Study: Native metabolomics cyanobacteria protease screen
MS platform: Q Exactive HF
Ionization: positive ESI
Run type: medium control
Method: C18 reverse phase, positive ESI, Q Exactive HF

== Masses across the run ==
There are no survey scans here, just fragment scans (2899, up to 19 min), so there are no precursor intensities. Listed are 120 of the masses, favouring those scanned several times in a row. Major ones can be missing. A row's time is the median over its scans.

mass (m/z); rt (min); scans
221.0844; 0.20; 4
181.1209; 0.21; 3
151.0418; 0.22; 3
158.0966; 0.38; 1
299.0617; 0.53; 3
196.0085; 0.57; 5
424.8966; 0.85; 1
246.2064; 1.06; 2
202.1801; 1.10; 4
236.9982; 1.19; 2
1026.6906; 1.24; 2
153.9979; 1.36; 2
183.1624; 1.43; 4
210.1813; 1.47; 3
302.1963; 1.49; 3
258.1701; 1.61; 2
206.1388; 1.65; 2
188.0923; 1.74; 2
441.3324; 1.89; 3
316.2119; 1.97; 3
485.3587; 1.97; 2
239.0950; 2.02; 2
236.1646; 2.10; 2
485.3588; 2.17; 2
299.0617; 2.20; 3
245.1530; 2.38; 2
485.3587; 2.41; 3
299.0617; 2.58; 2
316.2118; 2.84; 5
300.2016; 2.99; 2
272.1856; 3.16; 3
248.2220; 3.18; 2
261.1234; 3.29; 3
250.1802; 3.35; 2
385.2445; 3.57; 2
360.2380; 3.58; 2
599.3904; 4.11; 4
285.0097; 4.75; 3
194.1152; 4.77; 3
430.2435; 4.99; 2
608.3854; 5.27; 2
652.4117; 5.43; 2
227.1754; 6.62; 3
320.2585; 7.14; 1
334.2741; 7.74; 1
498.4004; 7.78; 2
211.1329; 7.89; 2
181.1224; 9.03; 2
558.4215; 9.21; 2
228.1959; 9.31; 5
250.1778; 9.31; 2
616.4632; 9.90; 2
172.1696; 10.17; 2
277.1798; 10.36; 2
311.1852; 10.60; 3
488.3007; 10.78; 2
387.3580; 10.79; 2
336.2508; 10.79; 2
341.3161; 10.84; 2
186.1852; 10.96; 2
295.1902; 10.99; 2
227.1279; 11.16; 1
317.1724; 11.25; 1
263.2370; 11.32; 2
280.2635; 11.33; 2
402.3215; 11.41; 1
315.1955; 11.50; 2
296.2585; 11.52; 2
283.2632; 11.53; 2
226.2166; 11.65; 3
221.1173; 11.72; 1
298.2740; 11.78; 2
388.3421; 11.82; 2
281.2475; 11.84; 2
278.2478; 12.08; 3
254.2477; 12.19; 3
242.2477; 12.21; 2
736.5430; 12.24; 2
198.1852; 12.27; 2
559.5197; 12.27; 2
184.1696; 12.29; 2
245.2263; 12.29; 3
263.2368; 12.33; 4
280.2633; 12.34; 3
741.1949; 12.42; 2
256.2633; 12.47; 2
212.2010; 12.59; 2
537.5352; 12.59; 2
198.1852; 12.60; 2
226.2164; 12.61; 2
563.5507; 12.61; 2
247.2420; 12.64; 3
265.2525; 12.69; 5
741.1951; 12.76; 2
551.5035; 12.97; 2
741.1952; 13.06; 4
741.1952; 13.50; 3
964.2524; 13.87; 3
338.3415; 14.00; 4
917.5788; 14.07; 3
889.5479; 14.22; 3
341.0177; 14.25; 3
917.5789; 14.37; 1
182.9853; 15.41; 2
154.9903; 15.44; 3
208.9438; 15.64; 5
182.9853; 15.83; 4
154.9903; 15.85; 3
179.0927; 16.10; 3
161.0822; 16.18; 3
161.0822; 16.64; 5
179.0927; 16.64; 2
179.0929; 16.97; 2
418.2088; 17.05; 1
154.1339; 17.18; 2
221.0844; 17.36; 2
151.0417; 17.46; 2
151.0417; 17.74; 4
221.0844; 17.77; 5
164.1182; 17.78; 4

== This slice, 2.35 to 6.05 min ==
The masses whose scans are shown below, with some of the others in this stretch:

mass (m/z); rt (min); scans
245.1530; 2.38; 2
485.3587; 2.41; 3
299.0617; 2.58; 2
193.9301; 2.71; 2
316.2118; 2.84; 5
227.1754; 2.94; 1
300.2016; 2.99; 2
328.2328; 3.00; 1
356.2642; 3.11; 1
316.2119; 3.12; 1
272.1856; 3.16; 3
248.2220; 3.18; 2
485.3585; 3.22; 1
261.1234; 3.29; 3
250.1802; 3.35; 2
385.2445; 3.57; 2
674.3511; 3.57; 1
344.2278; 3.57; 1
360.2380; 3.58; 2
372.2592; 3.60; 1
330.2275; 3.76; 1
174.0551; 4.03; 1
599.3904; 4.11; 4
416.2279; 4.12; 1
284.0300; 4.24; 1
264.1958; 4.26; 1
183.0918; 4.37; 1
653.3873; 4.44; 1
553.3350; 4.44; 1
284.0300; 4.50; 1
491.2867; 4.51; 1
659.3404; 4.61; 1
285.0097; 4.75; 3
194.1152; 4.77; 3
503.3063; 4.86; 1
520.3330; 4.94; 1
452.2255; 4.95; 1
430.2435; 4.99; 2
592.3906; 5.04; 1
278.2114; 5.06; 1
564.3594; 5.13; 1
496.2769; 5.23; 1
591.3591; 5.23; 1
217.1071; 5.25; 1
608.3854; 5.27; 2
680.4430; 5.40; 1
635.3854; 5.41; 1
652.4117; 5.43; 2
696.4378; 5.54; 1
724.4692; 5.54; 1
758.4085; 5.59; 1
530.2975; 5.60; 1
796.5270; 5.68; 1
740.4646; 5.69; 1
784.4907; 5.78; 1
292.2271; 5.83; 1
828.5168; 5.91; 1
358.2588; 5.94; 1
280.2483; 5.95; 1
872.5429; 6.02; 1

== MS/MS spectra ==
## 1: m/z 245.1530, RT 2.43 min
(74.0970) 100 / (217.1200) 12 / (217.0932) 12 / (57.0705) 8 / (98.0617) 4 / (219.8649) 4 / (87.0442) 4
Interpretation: Low-mass fragments fit 74.0970 C4H12N+, 57.0705 C4H9+.

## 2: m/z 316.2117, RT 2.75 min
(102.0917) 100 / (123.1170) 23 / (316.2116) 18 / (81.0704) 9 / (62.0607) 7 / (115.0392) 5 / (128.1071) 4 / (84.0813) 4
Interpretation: C16H30NO5+; most likely C16H29NO5 as [M+H]+. No structure assigned. (p = 0.91). Class: Fatty Acyls.
Peak formulas, by exact mass:
  m/z 316.2116 precursor
  m/z 128.1071 C7H14NO+
  m/z 123.1170 C9H15+
  m/z 115.0392 C5H7O3+
  m/z 102.0917 C5H12NO+
  m/z 84.0813 C5H10N+
  m/z 81.0704 C6H9+
  m/z 62.0607 C2H8NO+
Ranked candidates for C16H29NO5 [M+H]+:
  COC(=O)CCC(=O)OCCN1C(C)(C)CC(O)CC1(C)C (11%)
  CC1(C)CC(OC(=O)CCCC(=O)O)CC(C)(C)N1CCO (in silico) (3%)
  COC(=O)CCC(=O)OC1CC(C)(C)N(CCO)C(C)(C)C1 (in silico) (3%)
  other (83%)

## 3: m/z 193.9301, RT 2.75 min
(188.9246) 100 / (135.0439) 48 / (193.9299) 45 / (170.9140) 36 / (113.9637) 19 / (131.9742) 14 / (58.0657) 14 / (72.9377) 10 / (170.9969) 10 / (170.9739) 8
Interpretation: Precursor loses HPO3 to 113.9637.

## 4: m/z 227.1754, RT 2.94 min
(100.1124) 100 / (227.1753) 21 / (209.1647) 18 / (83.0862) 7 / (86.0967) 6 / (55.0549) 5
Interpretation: Tentatively 1,8-diazacyclotetradecane-2,7-dione, O=C1CCCCC(=O)NCCCCCCN1 (C12H22N2O2, [M+H]+). (p = 0.64).
Peak formulas, by exact mass:
  m/z 227.1753 precursor
  m/z 209.1647 C12H21N2O+
  m/z 100.1124 C6H14N+
  m/z 86.0967 C5H12N+
  m/z 83.0862 C6H11+
  m/z 55.0549 C4H7+
Ranked candidates for C12H22N2O2 [M+H]+:
  1,8-diazacyclotetradecane-2,7-dione, O=C1CCCCC(=O)NCCCCCCN1 (64%)
  other (36%)

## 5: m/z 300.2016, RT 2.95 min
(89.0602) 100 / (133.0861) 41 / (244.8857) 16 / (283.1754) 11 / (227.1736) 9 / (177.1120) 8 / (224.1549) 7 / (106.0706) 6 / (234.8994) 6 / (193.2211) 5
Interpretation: Likely Hexaethylene glycol, OCCOCCOCCOCCOCCOCCO (C12H26O7, [M+NH4]+). (p = 0.87). Class: Organooxygen compounds. This scan alone may not settle the call.
Peak formulas, by exact mass:
  m/z 283.1754 C12H27O7+
  m/z 133.0861 C6H13O3+
  m/z 89.0602 C4H9O2+
Ranked candidates for C12H26O7 [M+NH4]+:
  Hexaethylene glycol, OCCOCCOCCOCCOCCOCCO (87%)
  other (13%)

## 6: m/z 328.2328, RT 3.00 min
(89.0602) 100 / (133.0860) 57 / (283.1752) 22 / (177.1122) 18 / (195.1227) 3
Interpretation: Tentatively CCOCCOCCOCCOCCOCCOCCO (C14H30O7, [M+NH4]+). (p = 0.62). Class: Organooxygen compounds.
Peak formulas, by exact mass:
  m/z 283.1752 C12H27O7+
  m/z 177.1122 C8H17O4+
  m/z 133.0860 C6H13O3+
  m/z 89.0602 C4H9O2+
Ranked candidates for C14H30O7 [M+NH4]+:
  CCOCCOCCOCCOCCOCCOCCO (62%)
  other (38%)

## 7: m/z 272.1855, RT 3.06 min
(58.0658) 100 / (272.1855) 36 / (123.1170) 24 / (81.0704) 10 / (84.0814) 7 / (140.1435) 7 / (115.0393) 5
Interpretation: C14H26NO4+; most likely C14H25NO4 as [M+H]+. No structure assigned. (p = 0.98). Class: Fatty Acyls.
Peak formulas, by exact mass:
  m/z 272.1855 precursor
  m/z 140.1435 C9H18N+
  m/z 123.1170 C9H15+
  m/z 115.0393 C5H7O3+
  m/z 84.0814 C5H10N+
  m/z 81.0704 C6H9+
  m/z 58.0658 C3H8N+
Ranked candidates for C14H25NO4 [M+H]+:
  COC(=O)CCC(=O)OC1CC(C)(C)NC(C)(C)C1 (25%)
  CC1(C)CC(OC(=O)CCCC(=O)O)CC(C)(C)N1 (23%)
  CC(CC(=O)OC1CC(C)(C)NC(C)(C)C1)C(=O)O (4%)
  other (48%)

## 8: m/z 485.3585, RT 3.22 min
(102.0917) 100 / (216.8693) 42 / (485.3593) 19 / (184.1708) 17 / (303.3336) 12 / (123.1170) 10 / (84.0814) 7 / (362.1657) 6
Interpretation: [M+H]+ of C26H48N2O6; a weak lead is CC1(C)CC(OC(=O)CCC(=O)OC2CC(C)(C)N(CCO)C(C)(C)C2)CC(C)(C)N1CCO or something close to it. (p = 0.51).
Peak formulas, by exact mass:
  m/z 485.3593 precursor
  m/z 184.1708 C11H22NO+
  m/z 123.1170 C9H15+
  m/z 102.0917 C5H12NO+
  m/z 84.0814 C5H10N+
Ranked candidates for C26H48N2O6 [M+H]+:
  CC1(C)CC(OC(=O)CCC(=O)OC2CC(C)(C)N(CCO)C(C)(C)C2)CC(C)(C)N1CCO (36%)
  CCON1C(C)(C)CC(OC(=O)CCC(=O)OC2CC(C)(C)N(OCC)C(C)(C)C2)CC1(C)C (5%)
  other (59%)

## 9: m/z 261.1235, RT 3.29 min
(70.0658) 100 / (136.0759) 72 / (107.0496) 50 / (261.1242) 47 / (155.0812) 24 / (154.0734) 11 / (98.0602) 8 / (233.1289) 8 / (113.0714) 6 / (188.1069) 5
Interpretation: [M+H]+, C14H16N2O3, O=C1C(Cc2ccc(O)cc2)N=C(O)C2CCCN12, cyclo(tyrosyl-prolyl) [level 2]. Compound class: Organic acids and derivatives / Carboxylic acids and derivatives.
Peak formulas, by exact mass:
  m/z 261.1242 precursor
  m/z 233.1289 C13H17N2O2+
  m/z 188.1069 C12H14NO+
  m/z 155.0812 C7H11N2O2+
  m/z 154.0734 C7H10N2O2+•
  m/z 136.0759 C8H10NO+ tyrosine immonium
  m/z 113.0714 C5H9N2O+
  m/z 107.0496 C7H7O+ hydroxybenzyl
  m/z 98.0602 C5H8NO+
  m/z 70.0658 C4H8N+ pyrrolinium (proline/pyrrolidine immonium)

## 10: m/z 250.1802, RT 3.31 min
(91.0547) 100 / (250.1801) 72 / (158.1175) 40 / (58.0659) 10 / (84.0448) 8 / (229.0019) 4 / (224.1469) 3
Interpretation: C15H24NO2+; most likely C15H24NO2 as [M]+. No structure assigned. (p = 0.90). Class: Benzene and substituted derivatives.
Peak formulas, by exact mass:
  m/z 250.1801 precursor
  m/z 158.1175 C8H16NO2+
  m/z 91.0547 C7H7+
  m/z 84.0448 C4H6NO+
  m/z 58.0659 C3H8N+
Ranked candidates for C15H24NO2 [M]+:
  C[N+](C)(CCCCCC(=O)O)Cc1ccccc1 (in silico) (23%)
  other (77%)

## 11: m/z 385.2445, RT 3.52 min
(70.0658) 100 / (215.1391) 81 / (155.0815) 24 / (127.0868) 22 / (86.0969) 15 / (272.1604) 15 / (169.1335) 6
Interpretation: C18H33N4O5+; most likely C18H32N4O5 as [M+H]+. No structure assigned. (p = 0.98). Class: Polypeptides.
Peak formulas, by exact mass:
  m/z 272.1604 C12H22N3O4+
  m/z 215.1391 C10H19N2O3+
  m/z 169.1335 C9H17N2O+
  m/z 155.0815 C7H11N2O2+
  m/z 127.0868 C6H11N2O+
  m/z 86.0969 C5H12N+
  m/z 70.0658 C4H8N+
Ranked candidates for C18H32N4O5 [M+H]+:
  CC(C)CC(N)C(=O)NCC(=O)N1CCCC1C(=O)NC(C(=O)O)C(C)C (in silico) (11%)
  CCC(C)C(N)C(=O)NCC(=O)N1CCCC1C(=O)NC(C(=O)O)C(C)C (in silico) (9%)
  other (80%)

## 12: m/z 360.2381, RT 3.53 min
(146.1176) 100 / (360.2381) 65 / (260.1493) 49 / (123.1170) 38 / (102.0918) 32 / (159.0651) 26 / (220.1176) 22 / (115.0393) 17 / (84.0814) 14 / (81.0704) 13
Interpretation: C18H34NO6+; most likely C18H33NO6 as [M+H]+. No structure assigned. (p = 0.98). Class: Fatty Acyls.
Peak formulas, by exact mass:
  m/z 360.2381 precursor
  m/z 260.1493 C12H22NO5+
  m/z 159.0651 C7H11O4+
  m/z 146.1176 C7H16NO2+
  m/z 123.1170 C9H15+
  m/z 115.0393 C5H7O3+
  m/z 102.0918 C5H12NO+
  m/z 84.0814 C5H10N+
  m/z 81.0704 C6H9+
Ranked candidates for C18H33NO6 [M+H]+:
  COC(=O)CCC(=O)OCCOCCN1C(C)(C)CC(O)CC1(C)C (in silico) (13%)
  COC(=O)CCC(=O)OC1CC(C)(C)N(OCC(C)(C)O)C(C)(C)C1 (7%)
  other (80%)

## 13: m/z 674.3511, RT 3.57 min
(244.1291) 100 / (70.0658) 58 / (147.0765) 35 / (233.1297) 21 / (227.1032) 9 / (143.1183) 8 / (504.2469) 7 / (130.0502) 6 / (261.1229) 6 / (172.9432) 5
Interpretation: [M+H]+ of C32H47N7O9; a weak lead is CC(N)C(=O)NC(C(=O)N1CCCC1C(=O)NC(Cc1ccc(O)cc1)C(=O)N1CCCC1C(=O)NC(CCC(N)=O)C(=O)O)C(C)C or something close to it. (p = 0.55). Class: Carboxylic acids and derivatives.
Peak formulas, by exact mass:
  m/z 504.2469 C24H34N5O7+
  m/z 244.1291 C10H18N3O4+
  m/z 233.1297 C13H17N2O2+
  m/z 227.1032 C10H15N2O4+
  m/z 147.0765 C5H11N2O3+
  m/z 143.1183 C7H15N2O+
  m/z 130.0502 C5H8NO3+
  m/z 70.0658 C4H8N+

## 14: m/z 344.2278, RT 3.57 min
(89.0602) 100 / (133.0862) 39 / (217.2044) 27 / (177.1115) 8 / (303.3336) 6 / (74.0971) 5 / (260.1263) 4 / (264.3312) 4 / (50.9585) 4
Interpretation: Composition C14H34NO8+; not identified further. (p = 1.00). Class: Organooxygen compounds.
Peak formulas, by exact mass:
  m/z 133.0862 C6H13O3+
  m/z 89.0602 C4H9O2+

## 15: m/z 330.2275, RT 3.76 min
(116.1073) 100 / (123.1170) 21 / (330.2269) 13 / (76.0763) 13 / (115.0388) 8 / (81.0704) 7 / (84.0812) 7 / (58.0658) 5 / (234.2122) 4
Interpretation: C17H32NO5+; most likely C17H31NO5 as [M+H]+. No structure assigned. (p = 0.96). Class: Fatty Acyls.
Peak formulas, by exact mass:
  m/z 330.2269 precursor
  m/z 123.1170 C9H15+
  m/z 116.1073 C6H14NO+
  m/z 115.0388 C5H7O3+
  m/z 84.0812 C5H10N+
  m/z 81.0704 C6H9+
  m/z 76.0763 C3H10NO+
  m/z 58.0658 C3H8N+
Ranked candidates for C17H31NO5 [M+H]+:
  COCCN1C(C)(C)CC(OC(=O)CCCC(=O)O)CC1(C)C (in silico) (9%)
  COCCN1C(C)(C)CC(OC(=O)CCC(=O)OC)CC1(C)C (in silico) (6%)
  other (85%)

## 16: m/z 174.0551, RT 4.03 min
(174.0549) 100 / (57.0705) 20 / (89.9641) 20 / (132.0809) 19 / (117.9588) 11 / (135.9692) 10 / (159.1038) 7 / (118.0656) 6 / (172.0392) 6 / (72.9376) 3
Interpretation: Best ion formula, uncertain: C10H8NO2+. This ion alone may not settle the call.

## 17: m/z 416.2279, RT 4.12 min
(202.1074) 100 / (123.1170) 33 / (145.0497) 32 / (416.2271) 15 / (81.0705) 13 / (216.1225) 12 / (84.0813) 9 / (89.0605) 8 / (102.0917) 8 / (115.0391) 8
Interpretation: C20H34NO8+; most likely C20H33NO8 as [M+H]+. No structure assigned. (p = 0.93).
Peak formulas, by exact mass:
  m/z 416.2271 precursor
  m/z 202.1074 C9H16NO4+
  m/z 145.0497 C6H9O4+
  m/z 123.1170 C9H15+
  m/z 115.0391 C5H7O3+
  m/z 102.0917 C5H12NO+
  m/z 89.0605 C4H9O2+
  m/z 84.0813 C5H10N+
  m/z 81.0705 C6H9+

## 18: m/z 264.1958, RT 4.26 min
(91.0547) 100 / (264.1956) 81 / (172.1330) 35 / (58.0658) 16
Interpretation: C16H26NO2+; most likely C16H26NO2 as [M]+. No structure assigned. (p = 0.91). Class: Benzene and substituted derivatives.
Peak formulas, by exact mass:
  m/z 264.1956 precursor
  m/z 172.1330 C9H18NO2+
  m/z 91.0547 C7H7+
  m/z 58.0658 C3H8N+
Ranked candidates for C16H26NO2 [M]+:
  C[N+](C)(CCCCCCC(=O)O)Cc1ccccc1 (in silico) (18%)
  other (82%)

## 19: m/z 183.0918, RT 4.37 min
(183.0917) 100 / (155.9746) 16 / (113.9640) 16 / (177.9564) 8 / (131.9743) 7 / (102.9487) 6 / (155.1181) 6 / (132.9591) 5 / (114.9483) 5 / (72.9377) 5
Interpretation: Best ion formula, uncertain: C12H11N2+. This ion alone may not settle the call.

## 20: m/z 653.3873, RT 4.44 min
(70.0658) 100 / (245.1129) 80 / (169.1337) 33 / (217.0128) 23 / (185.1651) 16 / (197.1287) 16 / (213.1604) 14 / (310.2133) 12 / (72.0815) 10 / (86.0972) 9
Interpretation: [M+H]+ of C31H52N6O9; a weak lead is CC(C)CC(NC(=O)C(N)C(C)C)C(=O)N1CCCC1C(=O)NC(C(=O)N1CCCC1C(=O)NC(CCC(=O)O)C(=O)O)C(C)C or something close to it. (p = 0.53).
Peak formulas, by exact mass:
  m/z 310.2133 C16H28N3O3+
  m/z 245.1129 C8H15N5O4+•
  m/z 213.1604 C11H21N2O2+
  m/z 197.1287 C10H17N2O2+
  m/z 185.1651 C10H21N2O+
  m/z 169.1337 C9H17N2O+
  m/z 86.0972 C5H12N+
  m/z 72.0815 C4H10N+
  m/z 70.0658 C4H8N+

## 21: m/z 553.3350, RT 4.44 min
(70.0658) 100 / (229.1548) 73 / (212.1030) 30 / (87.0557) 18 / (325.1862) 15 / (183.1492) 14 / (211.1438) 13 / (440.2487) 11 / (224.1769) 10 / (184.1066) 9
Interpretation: C26H45N6O7+; most likely C26H44N6O7 as [M+H]+. No structure assigned. (p = 0.98).
Peak formulas, by exact mass:
  m/z 229.1548 C11H21N2O3+
  m/z 224.1769 C12H22N3O+
  m/z 212.1030 C9H14N3O3+
  m/z 211.1438 C9H17N5O+•
  m/z 183.1492 C10H19N2O+
  m/z 87.0557 C3H7N2O+
  m/z 70.0658 C4H8N+

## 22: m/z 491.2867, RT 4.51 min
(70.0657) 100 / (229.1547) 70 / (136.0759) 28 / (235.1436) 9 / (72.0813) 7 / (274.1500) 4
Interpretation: C25H39N4O6+; most likely C25H38N4O6 as [M+H]+. No structure assigned. (p = 0.86).
Peak formulas, by exact mass:
  m/z 229.1547 C11H21N2O3+
  m/z 136.0759 C8H10NO+
  m/z 72.0813 C4H10N+
  m/z 70.0657 C4H8N+
Ranked candidates for C25H38N4O6 [M+H]+:
  tyrosyl-l-valyl-l-prolyl-l-leucine, CC(C)CC(NC(=O)C1CCCN1C(=O)C(NC(=O)C(N)Cc1ccc(O)cc1)C(C)C)C(=O)O (18%)
  CCC(C)C(NC(=O)C1CCCN1C(=O)C(NC(=O)C(N)Cc1ccc(O)cc1)C(C)C)C(=O)O (in silico) (3%)
  other (79%)

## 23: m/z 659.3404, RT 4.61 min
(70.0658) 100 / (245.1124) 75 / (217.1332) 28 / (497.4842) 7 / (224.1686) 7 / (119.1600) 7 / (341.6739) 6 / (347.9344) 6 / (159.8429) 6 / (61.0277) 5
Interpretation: Likely CC(NC(=O)C(N)C(C)C)C(=O)N1CCCC1C(=O)NC(Cc1ccccc1)C(=O)N1CCCC1C(=O)NC(CCC(=O)O)C(=O)O or a close isomer (C32H46N6O9, [M+H]+). (p = 0.71). Class: Carboxylic acids and derivatives.
Peak formulas, by exact mass:
  m/z 245.1124 C8H15N5O4+•
  m/z 217.1332 C11H15N5+•
  m/z 70.0658 C4H8N+
  m/z 61.0277 C2H5O2+

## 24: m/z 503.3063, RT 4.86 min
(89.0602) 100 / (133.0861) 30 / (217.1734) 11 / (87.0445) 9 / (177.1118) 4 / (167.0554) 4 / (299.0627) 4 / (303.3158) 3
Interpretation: C22H46O12, [M+H]+: undecaethylene glycol or an isomer (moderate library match). OCCOCCOCCOCCOCCOCCOCCOCCOCCOCCOCCO. (Organooxygen compounds).
Peak formulas, by exact mass:
  m/z 177.1118 C8H17O4+
  m/z 133.0861 C6H13O3+
  m/z 89.0602 C4H9O2+
  m/z 87.0445 C4H7O2+

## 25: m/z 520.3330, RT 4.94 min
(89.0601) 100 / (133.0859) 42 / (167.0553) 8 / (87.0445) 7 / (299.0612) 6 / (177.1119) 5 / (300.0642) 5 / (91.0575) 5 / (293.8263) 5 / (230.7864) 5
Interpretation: Comes out with scan 24, and the two masses fit one molecule, C22H46O12, as [M+H]+ there and [M+NH4]+ here. C22H46O12, seen as [M+NH4]+; assigned to undecaethylene glycol, OCCOCCOCCOCCOCCOCCOCCOCCOCCOCCOCCO. (p = 0.93). Class: Organooxygen compounds.
Peak formulas, by exact mass:
  m/z 177.1119 C8H17O4+
  m/z 167.0553 C5H11O6+
  m/z 133.0859 C6H13O3+
  m/z 89.0601 C4H9O2+
  m/z 87.0445 C4H7O2+
Ranked candidates for C22H46O12 [M+NH4]+:
  undecaethylene glycol, OCCOCCOCCOCCOCCOCCOCCOCCOCCOCCOCCO (93%)
  other (7%)

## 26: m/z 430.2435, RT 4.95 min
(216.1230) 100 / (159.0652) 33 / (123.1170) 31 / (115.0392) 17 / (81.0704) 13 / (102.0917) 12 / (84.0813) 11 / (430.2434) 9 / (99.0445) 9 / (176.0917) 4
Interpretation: Likely COC(=O)CCC(=O)OCCN1C(C)(C)CC(OC(=O)CCC(=O)OC)CC1(C)C (C21H35NO8, [M+H]+). (p = 0.78). Class: Carboxylic acids and derivatives.
Peak formulas, by exact mass:
  m/z 430.2434 precursor
  m/z 216.1230 C10H18NO4+
  m/z 176.0917 C7H14NO4+
  m/z 159.0652 C7H11O4+
  m/z 123.1170 C9H15+
  m/z 115.0392 C5H7O3+
  m/z 102.0917 C5H12NO+
  m/z 99.0445 C5H7O2+
  m/z 84.0813 C5H10N+ tetrahydropyridinium (piperidine type)
  m/z 81.0704 C6H9+
Ranked candidates for C21H35NO8 [M+H]+:
  COC(=O)CCC(=O)OCCN1C(C)(C)CC(OC(=O)CCC(=O)OC)CC1(C)C (78%)
  other (22%)

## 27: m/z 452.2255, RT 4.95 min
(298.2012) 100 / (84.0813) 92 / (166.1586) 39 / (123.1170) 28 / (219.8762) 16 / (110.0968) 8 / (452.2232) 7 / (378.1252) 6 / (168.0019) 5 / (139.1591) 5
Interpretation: Appears at about the same time as scan 26, and the two masses fit one molecule, C21H35NO8, as [M+H]+ there and [M+Na]+ here. The ion is then C21H35NNaO8+.
Peak formulas, by exact mass:
  m/z 452.2232 precursor
  m/z 166.1586 C11H20N+
  m/z 123.1170 C9H15+
  m/z 110.0968 C7H12N+
  m/z 84.0813 C5H10N+

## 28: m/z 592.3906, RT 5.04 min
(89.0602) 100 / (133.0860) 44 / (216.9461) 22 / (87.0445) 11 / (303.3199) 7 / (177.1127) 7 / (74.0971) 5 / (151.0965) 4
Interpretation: C26H58NO13+; most likely C26H54O13 as [M+NH4]+. No structure assigned. (p = 0.74). Class: Organooxygen compounds.
Peak formulas, by exact mass:
  m/z 177.1127 C8H17O4+
  m/z 133.0860 C6H13O3+
  m/z 89.0602 C4H9O2+
  m/z 87.0445 C4H7O2+

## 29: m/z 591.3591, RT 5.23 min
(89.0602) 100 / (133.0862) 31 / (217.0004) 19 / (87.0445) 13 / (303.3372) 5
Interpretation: C26H54O14, seen as [M+H]+; assigned to HO-PEG13-OH, OCCOCCOCCOCCOCCOCCOCCOCCOCCOCCOCCOCCOCCO. (p = 0.93). Class: Organooxygen compounds.
Peak formulas, by exact mass:
  m/z 133.0862 C6H13O3+
  m/z 89.0602 C4H9O2+
  m/z 87.0445 C4H7O2+
Ranked candidates for C26H54O14 [M+H]+:
  HO-PEG13-OH, OCCOCCOCCOCCOCCOCCOCCOCCOCCOCCOCCOCCOCCO (93%)
  other (7%)

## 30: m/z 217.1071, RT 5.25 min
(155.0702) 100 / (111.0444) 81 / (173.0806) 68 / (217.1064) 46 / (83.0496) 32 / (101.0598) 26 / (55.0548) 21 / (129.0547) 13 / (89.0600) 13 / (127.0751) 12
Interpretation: Tentatively Lactone G (AA-DEG), O=C1CCCCC(=O)OCCOCCO1 (C10H16O5, [M+H]+). (p = 0.61).
Peak formulas, by exact mass:
  m/z 217.1064 precursor
  m/z 173.0806 C8H13O4+
  m/z 155.0702 C8H11O3+
  m/z 129.0547 C6H9O3+
  m/z 127.0751 C7H11O2+
  m/z 111.0444 C6H7O2+
  m/z 101.0598 C5H9O2+
  m/z 89.0600 C4H9O2+
  m/z 83.0496 C5H7O+
  m/z 55.0548 C4H7+
Ranked candidates for C10H16O5 [M+H]+:
  Lactone G (AA-DEG), O=C1CCCCC(=O)OCCOCCO1 (61%)
  other (39%)

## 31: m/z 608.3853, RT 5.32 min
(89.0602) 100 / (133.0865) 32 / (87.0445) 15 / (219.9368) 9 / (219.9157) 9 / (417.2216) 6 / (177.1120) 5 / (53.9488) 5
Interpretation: Appears at about the same time as scan 29, and together they fit one molecule, C26H54O14, as [M+H]+ there and [M+NH4]+ here. C26H54O14, seen as [M+NH4]+; assigned to HO-PEG13-OH, OCCOCCOCCOCCOCCOCCOCCOCCOCCOCCOCCOCCOCCO. (p = 0.95). Class: Organooxygen compounds.
Peak formulas, by exact mass:
  m/z 177.1120 C8H17O4+
  m/z 133.0865 C6H13O3+
  m/z 89.0602 C4H9O2+
  m/z 87.0445 C4H7O2+
Ranked candidates for C26H54O14 [M+NH4]+:
  HO-PEG13-OH, OCCOCCOCCOCCOCCOCCOCCOCCOCCOCCOCCOCCOCCO (95%)
  other (5%)

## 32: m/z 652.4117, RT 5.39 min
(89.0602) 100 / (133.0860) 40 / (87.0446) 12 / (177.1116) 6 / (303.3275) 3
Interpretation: Level 3: C28H58O15 | [M+NH4]+ | HO-PEG14-OH or isomer | OCCOCCOCCOCCOCCOCCOCCOCCOCCOCCOCCOCCOCCOCCO.
Peak formulas, by exact mass:
  m/z 133.0860 C6H13O3+
  m/z 89.0602 C4H9O2+
  m/z 87.0446 C4H7O2+

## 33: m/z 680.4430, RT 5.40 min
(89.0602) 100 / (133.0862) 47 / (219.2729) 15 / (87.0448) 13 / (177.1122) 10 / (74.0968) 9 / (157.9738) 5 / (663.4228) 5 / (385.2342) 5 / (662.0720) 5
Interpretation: [M+NH4]+ of C30H62O15; a weak lead is OCCOCCOCCOCCOCCOCCOCCCCOCCOCCOCCOCCOCCOCCOCCO or something close to it. (p = 0.51). Class: Organooxygen compounds.
Peak formulas, by exact mass:
  m/z 177.1122 C8H17O4+
  m/z 133.0862 C6H13O3+
  m/z 89.0602 C4H9O2+
  m/z 87.0448 C4H7O2+

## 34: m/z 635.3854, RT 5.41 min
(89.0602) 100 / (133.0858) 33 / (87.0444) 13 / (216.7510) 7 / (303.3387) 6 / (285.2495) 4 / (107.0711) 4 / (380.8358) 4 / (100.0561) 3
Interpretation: Elutes with scan 32, and together they fit one molecule, C28H58O15, as [M+NH4]+ there and [M+H]+ here. Likely HO-PEG14-OH, OCCOCCOCCOCCOCCOCCOCCOCCOCCOCCOCCOCCOCCOCCO (C28H58O15, [M+H]+). (p = 0.81). Class: Organooxygen compounds.
Peak formulas, by exact mass:
  m/z 133.0858 C6H13O3+
  m/z 89.0602 C4H9O2+
  m/z 87.0444 C4H7O2+
Ranked candidates for C28H58O15 [M+H]+:
  HO-PEG14-OH, OCCOCCOCCOCCOCCOCCOCCOCCOCCOCCOCCOCCOCCOCCO (81%)
  other (19%)

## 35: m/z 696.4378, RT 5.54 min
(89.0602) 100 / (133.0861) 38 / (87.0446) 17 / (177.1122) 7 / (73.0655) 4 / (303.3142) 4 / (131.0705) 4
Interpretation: Likely HO-PEG15-OH, OCCOCCOCCOCCOCCOCCOCCOCCOCCOCCOCCOCCOCCOCCOCCO (C30H62O16, [M+NH4]+). (p = 0.74). Class: Organooxygen compounds.
Peak formulas, by exact mass:
  m/z 177.1122 C8H17O4+
  m/z 133.0861 C6H13O3+
  m/z 89.0602 C4H9O2+
  m/z 87.0446 C4H7O2+
  m/z 73.0655 C4H9O+
Ranked candidates for C30H62O16 [M+NH4]+:
  HO-PEG15-OH, OCCOCCOCCOCCOCCOCCOCCOCCOCCOCCOCCOCCOCCOCCOCCO (74%)
  other (26%)

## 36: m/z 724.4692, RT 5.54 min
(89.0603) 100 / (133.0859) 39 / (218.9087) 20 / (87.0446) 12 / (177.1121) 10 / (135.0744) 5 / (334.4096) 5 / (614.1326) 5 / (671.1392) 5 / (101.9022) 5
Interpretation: Best ion formula, uncertain: C32H70NO16+. (p = 0.59).
Peak formulas, by exact mass:
  m/z 177.1121 C8H17O4+
  m/z 133.0859 C6H13O3+
  m/z 89.0603 C4H9O2+
  m/z 87.0446 C4H7O2+
Ranked candidates for C32H66O16 [M+NH4]+:
  OCCOCCOCCOCCOCCOCCOCCOCCCCOCCOCCOCCOCCOCCOCCOCCO (in silico) (11%)
  CCOCCOCCOCCOCCOCCOCCOCCOCCOCCOCCOCCOCCOCCOCCOCCO (4%)
  other (85%)

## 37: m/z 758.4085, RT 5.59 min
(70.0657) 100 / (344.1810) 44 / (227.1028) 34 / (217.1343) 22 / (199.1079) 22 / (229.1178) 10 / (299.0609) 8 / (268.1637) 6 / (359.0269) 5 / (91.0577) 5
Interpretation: C37H56N7O10+; most likely C37H55N7O10 as [M+H]+. No structure assigned. (p = 0.97). Class: Carboxylic acids and derivatives.
Peak formulas, by exact mass:
  m/z 229.1178 C8H15N5O3+•
  m/z 227.1028 C10H15N2O4+
  m/z 217.1343 C13H17N2O+
  m/z 199.1079 C9H15N2O3+
  m/z 70.0657 C4H8N+
Ranked candidates for C37H55N7O10 [M+H]+:
  CC(NC(=O)C(N)C(C)C)C(=O)N1CCCC1C(=O)NC(Cc1ccccc1)C(=O)N1CCCC1C(=O)NC(CCC(=O)O)C(=O)NC(C(=O)O)C(C)C (in silico) (19%)
  other (81%)

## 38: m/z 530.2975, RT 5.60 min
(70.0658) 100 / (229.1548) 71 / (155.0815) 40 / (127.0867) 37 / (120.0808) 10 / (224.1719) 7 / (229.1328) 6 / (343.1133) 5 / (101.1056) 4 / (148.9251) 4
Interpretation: C27H40N5O6+; most likely C27H39N5O6 as [M+H]+. No structure assigned. (p = 0.95). Class: Polypeptides.
Peak formulas, by exact mass:
  m/z 229.1548 C11H21N2O3+
  m/z 224.1719 C7H22N5O3+
  m/z 155.0815 C7H11N2O2+
  m/z 127.0867 C6H11N2O+
  m/z 120.0808 C8H10N+
  m/z 70.0658 C4H8N+
Ranked candidates for C27H39N5O6 [M+H]+:
  CCC(C)C(NC(=O)C1CCCN1C(=O)C(Cc1ccccc1)NC(=O)C1CCCN1C(=O)CN)C(=O)O (49%)
  CC(C)CC(NC(=O)C1CCCN1C(=O)C(Cc1ccccc1)NC(=O)C1CCCN1C(=O)CN)C(=O)O (21%)
  other (30%)

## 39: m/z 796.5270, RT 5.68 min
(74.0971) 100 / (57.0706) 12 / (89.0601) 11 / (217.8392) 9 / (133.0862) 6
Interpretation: Low-mass fragments fit 133.0862 C6H13O3+, 89.0601 C4H9O2+, 74.0971 C4H12N+.

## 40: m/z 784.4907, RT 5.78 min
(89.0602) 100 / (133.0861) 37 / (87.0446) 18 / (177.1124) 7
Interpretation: Likely HO-PEG17-OH, OCCOCCOCCOCCOCCOCCOCCOCCOCCOCCOCCOCCOCCOCCOCCOCCOCCO (C34H70O18, [M+NH4]+). (p = 0.87). Class: Organooxygen compounds.
Peak formulas, by exact mass:
  m/z 177.1124 C8H17O4+
  m/z 133.0861 C6H13O3+
  m/z 89.0602 C4H9O2+
  m/z 87.0446 C4H7O2+
Ranked candidates for C34H70O18 [M+NH4]+:
  HO-PEG17-OH, OCCOCCOCCOCCOCCOCCOCCOCCOCCOCCOCCOCCOCCOCCOCCOCCOCCO (87%)
  other (13%)

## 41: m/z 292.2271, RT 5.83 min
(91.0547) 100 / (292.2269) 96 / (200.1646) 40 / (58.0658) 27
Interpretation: C18H30NO2+; most likely C18H30NO2 as [M]+. No structure assigned. (p = 0.92). Class: Benzene and substituted derivatives.
Peak formulas, by exact mass:
  m/z 292.2269 precursor
  m/z 200.1646 C11H22NO2+
  m/z 91.0547 C7H7+
  m/z 58.0658 C3H8N+
Ranked candidates for C18H30NO2 [M]+:
  C[N+](C)(CCCCCCCCC(=O)O)Cc1ccccc1 (in silico) (13%)
  other (87%)

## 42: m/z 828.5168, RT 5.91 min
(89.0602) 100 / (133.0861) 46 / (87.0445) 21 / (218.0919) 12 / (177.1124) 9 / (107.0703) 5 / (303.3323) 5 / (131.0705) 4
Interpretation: Tentatively OCCOCCOCCOCCOCCOCCOCCOCCOCCOCCOCCOCCOCCOCCOCCOCCOCCOCCO (C36H74O19, [M+NH4]+). (p = 0.69). Class: Organooxygen compounds.
Peak formulas, by exact mass:
  m/z 177.1124 C8H17O4+
  m/z 133.0861 C6H13O3+
  m/z 131.0705 C6H11O3+
  m/z 107.0703 C4H11O3+
  m/z 89.0602 C4H9O2+
  m/z 87.0445 C4H7O2+
Ranked candidates for C36H74O19 [M+NH4]+:
  OCCOCCOCCOCCOCCOCCOCCOCCOCCOCCOCCOCCOCCOCCOCCOCCOCCOCCO (69%)
  other (31%)

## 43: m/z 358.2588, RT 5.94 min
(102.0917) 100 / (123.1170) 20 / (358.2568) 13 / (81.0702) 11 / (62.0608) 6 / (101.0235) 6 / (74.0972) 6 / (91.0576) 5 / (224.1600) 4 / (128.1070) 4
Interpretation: Best ion formula, uncertain: C19H36NO5+. (p = 0.61).
Peak formulas, by exact mass:
  m/z 358.2568 precursor
  m/z 123.1170 C9H15+
  m/z 102.0917 C5H12NO+
  m/z 101.0235 C4H5O3+
  m/z 81.0702 C6H9+
  m/z 74.0972 C4H12N+
  m/z 62.0608 C2H8NO+
Ranked candidates for C19H35NO5 [M+H]+:
  CCCCOC(=O)CCC(=O)OC1CC(C)(C)N(CCO)C(C)(C)C1 (in silico) (12%)
  other (88%)

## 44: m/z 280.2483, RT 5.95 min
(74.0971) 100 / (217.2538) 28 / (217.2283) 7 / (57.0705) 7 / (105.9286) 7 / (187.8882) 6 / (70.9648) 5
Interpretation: Low-mass fragments fit 74.0971 C4H12N+, 57.0705 C4H9+.

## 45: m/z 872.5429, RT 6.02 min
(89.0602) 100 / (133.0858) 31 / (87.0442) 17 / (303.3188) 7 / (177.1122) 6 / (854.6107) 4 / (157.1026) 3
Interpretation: Likely OCCOCCOCCOCCOCCOCCOCCOCCOCCOCCOCCOCCOCCOCCOCCOCCOCCOCCOCCO (C38H78O20, [M+NH4]+). (p = 0.72). Class: Organooxygen compounds.
Peak formulas, by exact mass:
  m/z 177.1122 C8H17O4+
  m/z 133.0858 C6H13O3+
  m/z 89.0602 C4H9O2+
  m/z 87.0442 C4H7O2+
Ranked candidates for C38H78O20 [M+NH4]+:
  OCCOCCOCCOCCOCCOCCOCCOCCOCCOCCOCCOCCOCCOCCOCCOCCOCCOCCOCCO (72%)
  other (28%)

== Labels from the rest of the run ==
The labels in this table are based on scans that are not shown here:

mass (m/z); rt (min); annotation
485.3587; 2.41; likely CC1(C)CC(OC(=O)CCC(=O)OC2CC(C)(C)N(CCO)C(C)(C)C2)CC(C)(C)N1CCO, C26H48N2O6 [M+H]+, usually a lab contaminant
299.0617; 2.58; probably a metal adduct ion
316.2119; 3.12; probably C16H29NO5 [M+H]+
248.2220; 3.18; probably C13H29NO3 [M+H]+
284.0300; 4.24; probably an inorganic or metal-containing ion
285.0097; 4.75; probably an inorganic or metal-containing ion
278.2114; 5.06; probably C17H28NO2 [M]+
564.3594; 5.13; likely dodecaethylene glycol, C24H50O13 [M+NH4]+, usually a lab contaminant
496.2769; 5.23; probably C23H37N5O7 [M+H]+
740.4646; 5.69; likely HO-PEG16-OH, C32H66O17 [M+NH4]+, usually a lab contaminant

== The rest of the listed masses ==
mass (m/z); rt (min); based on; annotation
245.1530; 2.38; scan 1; unassigned
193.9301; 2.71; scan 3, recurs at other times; unassigned (perhaps background, or a peak's tail)
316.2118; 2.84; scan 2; probably C16H29NO5 [M+H]+
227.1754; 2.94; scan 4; tentatively 1,8-diazacyclotetradecane-2,7-dione, C12H22N2O2 [M+H]+, usually a lab contaminant
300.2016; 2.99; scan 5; likely Hexaethylene glycol, C12H26O7 [M+NH4]+, usually a lab contaminant
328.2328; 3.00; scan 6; tentatively CCOCCOCCOCCOCCOCCOCCO, C14H30O7 [M+NH4]+, usually a lab contaminant
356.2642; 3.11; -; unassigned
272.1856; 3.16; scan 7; probably C14H25NO4 [M+H]+
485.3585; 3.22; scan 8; tentatively CC1(C)CC(OC(=O)CCC(=O)OC2CC(C)(C)N(CCO)C(C)(C)C2)CC(C)(C)N1CCO or an isomer, C26H48N2O6 [M+H]+, usually a lab contaminant
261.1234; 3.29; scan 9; putatively cyclo(tyrosyl-prolyl), C14H16N2O3 [M+H]+
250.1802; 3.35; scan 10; probably C15H24NO2 [M]+
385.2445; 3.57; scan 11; probably C18H32N4O5 [M+H]+
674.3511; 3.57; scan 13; tentatively CC(N)C(=O)NC(C(=O)N1CCCC1C(=O)NC(Cc1ccc(O)cc1)C(=O)N1CCCC1C(=O)NC(CCC(N)=O)C(=O)O)C(C)C or an isomer, C32H47N7O9 [M+H]+
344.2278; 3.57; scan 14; C14H34NO8+
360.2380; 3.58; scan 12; probably C18H33NO6 [M+H]+
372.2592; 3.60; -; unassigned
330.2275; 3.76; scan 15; probably C17H31NO5 [M+H]+
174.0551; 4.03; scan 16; tentatively C10H8NO2+
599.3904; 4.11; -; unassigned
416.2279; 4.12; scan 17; probably C20H33NO8 [M+H]+
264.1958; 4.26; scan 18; probably C16H26NO2 [M]+
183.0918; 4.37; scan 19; tentatively C12H11N2+
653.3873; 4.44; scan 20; tentatively CC(C)CC(NC(=O)C(N)C(C)C)C(=O)N1CCCC1C(=O)NC(C(=O)N1CCCC1C(=O)NC(CCC(=O)O)C(=O)O)C(C)C or an isomer, C31H52N6O9 [M+H]+
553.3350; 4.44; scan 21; probably C26H44N6O7 [M+H]+
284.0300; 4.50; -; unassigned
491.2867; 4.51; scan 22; probably C25H38N4O6 [M+H]+
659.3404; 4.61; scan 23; likely CC(NC(=O)C(N)C(C)C)C(=O)N1CCCC1C(=O)NC(Cc1ccccc1)C(=O)N1CCCC1C(=O)NC(CCC(=O)O)C(=O)O or an isomer, C32H46N6O9 [M+H]+
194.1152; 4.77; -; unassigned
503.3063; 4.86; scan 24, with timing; probably [M+H]+ of the molecule that gives 520.3330 (undecaethylene glycol), usually a lab contaminant
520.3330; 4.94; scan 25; undecaethylene glycol, C22H46O12 [M+NH4]+, usually a lab contaminant
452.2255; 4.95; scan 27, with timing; probably [M+Na]+ of the molecule that gives 430.2435 (C21H35NO8), usually a lab contaminant
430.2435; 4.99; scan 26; likely COC(=O)CCC(=O)OCCN1C(C)(C)CC(OC(=O)CCC(=O)OC)CC1(C)C, C21H35NO8 [M+H]+, usually a lab contaminant
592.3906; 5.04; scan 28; probably C26H54O13 [M+NH4]+
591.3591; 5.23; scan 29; HO-PEG13-OH, C26H54O14 [M+H]+, usually a lab contaminant
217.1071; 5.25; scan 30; tentatively Lactone G (AA-DEG), C10H16O5 [M+H]+, usually a lab contaminant
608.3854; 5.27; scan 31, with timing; probably [M+NH4]+ of the molecule that gives 591.3591 (HO-PEG13-OH), usually a lab contaminant
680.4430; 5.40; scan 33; tentatively OCCOCCOCCOCCOCCOCCOCCCCOCCOCCOCCOCCOCCOCCOCCO or an isomer, C30H62O15 [M+NH4]+, usually a lab contaminant
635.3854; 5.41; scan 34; likely HO-PEG14-OH, C28H58O15 [M+H]+, usually a lab contaminant
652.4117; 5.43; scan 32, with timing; probably [M+NH4]+ of the molecule that gives 635.3854 (likely HO-PEG14-OH), usually a lab contaminant
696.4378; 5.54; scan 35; likely HO-PEG15-OH, C30H62O16 [M+NH4]+, usually a lab contaminant
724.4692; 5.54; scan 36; tentatively C32H70NO16+
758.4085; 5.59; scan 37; probably C37H55N7O10 [M+H]+
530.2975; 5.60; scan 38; probably C27H39N5O6 [M+H]+
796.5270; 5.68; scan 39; unassigned
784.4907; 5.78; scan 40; likely HO-PEG17-OH, C34H70O18 [M+NH4]+, usually a lab contaminant
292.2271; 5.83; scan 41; probably C18H30NO2 [M]+
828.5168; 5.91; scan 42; tentatively OCCOCCOCCOCCOCCOCCOCCOCCOCCOCCOCCOCCOCCOCCOCCOCCOCCOCCO, C36H74O19 [M+NH4]+, usually a lab contaminant
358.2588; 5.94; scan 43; tentatively C19H36NO5+
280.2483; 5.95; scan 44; unassigned
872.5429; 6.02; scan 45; likely OCCOCCOCCOCCOCCOCCOCCOCCOCCOCCOCCOCCOCCOCCOCCOCCOCCOCCOCCO, C38H78O20 [M+NH4]+, usually a lab contaminant

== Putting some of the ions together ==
- At 4.94 min, 2 masses probably come from one molecule, undecaethylene glycol (C22H46O12), usually a lab contaminant: 520.3330 [M+NH4]+ and 503.3063 [M+H]+.
- At 4.99 min, 2 masses probably come from one molecule, likely COC(=O)CCC(=O)OCCN1C(C)(C)CC(OC(=O)CCC(=O)OC)CC1(C)C (C21H35NO8), usually a lab contaminant: 430.2435 [M+H]+ and 452.2255 [M+Na]+.
- At 5.23 min, 2 masses probably come from one molecule, HO-PEG13-OH (C26H54O14), usually a lab contaminant: 591.3591 [M+H]+ and 608.3854 [M+NH4]+.
- At 5.41 min, 2 masses probably come from one molecule, likely HO-PEG14-OH (C28H58O15), usually a lab contaminant: 635.3854 [M+H]+ and 652.4117 [M+NH4]+.